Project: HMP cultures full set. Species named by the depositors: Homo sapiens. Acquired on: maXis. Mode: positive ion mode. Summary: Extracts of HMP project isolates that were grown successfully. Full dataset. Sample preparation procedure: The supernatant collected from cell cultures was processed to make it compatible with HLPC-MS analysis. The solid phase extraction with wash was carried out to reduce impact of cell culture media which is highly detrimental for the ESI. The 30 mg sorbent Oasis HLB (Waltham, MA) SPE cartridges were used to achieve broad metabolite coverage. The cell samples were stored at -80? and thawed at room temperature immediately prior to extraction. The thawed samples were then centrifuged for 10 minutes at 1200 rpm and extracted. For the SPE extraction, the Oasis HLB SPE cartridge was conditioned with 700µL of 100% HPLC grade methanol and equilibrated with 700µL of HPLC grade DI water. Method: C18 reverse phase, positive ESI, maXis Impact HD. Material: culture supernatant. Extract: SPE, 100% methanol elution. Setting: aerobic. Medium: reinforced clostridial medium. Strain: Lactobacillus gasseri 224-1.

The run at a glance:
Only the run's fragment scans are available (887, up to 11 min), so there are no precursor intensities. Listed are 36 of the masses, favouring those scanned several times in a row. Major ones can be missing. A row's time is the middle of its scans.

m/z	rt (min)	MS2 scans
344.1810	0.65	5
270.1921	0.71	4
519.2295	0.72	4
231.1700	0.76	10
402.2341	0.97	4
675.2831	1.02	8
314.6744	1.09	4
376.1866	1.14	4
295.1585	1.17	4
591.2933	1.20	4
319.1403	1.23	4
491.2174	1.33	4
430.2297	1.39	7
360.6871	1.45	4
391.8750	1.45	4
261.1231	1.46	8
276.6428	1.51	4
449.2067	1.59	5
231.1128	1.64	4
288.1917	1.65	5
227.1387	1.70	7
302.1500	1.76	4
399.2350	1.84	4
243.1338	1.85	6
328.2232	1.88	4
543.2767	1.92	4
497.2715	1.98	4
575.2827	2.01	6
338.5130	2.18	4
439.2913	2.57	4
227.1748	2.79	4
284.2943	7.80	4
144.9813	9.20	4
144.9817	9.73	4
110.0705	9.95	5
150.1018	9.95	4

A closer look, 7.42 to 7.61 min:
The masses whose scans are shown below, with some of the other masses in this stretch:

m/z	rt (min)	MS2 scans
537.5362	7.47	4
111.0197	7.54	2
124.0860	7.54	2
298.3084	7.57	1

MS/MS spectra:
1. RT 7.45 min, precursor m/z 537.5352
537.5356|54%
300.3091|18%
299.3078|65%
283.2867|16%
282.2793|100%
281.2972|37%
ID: The ion is C34H69N2O2+. A better scan would help confirm this.

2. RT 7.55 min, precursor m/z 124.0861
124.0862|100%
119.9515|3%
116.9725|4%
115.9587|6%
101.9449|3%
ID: Tentative composition C6H10N3+.

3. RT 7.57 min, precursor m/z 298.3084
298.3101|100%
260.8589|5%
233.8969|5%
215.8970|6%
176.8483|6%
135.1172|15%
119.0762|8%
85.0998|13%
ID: Tentative composition C19H40NO+. A better scan would help confirm this.

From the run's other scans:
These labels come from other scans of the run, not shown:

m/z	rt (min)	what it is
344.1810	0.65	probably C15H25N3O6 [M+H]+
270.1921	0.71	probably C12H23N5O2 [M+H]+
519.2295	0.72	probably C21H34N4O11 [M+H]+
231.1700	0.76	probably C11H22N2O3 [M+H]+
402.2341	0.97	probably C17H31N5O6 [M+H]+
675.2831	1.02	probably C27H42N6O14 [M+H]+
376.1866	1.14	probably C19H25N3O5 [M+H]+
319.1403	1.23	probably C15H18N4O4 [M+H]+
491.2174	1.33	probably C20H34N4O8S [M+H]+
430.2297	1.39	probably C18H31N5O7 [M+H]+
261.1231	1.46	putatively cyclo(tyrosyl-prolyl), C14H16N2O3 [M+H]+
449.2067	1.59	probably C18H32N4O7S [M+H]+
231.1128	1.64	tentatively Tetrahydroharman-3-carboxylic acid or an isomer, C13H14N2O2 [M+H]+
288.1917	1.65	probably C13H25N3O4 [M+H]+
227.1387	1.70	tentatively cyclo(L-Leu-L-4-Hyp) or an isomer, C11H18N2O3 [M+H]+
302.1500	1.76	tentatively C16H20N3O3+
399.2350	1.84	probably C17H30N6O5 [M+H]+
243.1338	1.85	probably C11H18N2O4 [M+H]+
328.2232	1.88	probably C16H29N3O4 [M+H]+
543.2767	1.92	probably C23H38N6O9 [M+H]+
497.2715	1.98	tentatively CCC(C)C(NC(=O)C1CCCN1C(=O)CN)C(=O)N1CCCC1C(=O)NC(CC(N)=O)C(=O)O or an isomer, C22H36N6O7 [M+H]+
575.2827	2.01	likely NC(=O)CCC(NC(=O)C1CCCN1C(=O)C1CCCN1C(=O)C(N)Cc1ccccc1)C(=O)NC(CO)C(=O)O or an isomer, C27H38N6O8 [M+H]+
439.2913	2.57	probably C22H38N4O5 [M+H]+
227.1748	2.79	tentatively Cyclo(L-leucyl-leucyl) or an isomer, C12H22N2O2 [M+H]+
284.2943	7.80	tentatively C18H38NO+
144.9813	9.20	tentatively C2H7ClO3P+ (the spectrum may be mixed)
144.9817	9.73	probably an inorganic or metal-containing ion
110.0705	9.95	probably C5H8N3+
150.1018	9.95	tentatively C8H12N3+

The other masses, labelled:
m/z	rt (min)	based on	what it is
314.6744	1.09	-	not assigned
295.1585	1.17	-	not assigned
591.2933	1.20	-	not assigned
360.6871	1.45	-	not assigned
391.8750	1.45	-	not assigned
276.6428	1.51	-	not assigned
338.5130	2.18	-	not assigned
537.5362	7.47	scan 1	probably C34H69N2O2+
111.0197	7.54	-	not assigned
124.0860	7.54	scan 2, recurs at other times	tentatively C6H10N3+ (perhaps background, or a peak's tail)
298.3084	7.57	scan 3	tentatively C19H40NO+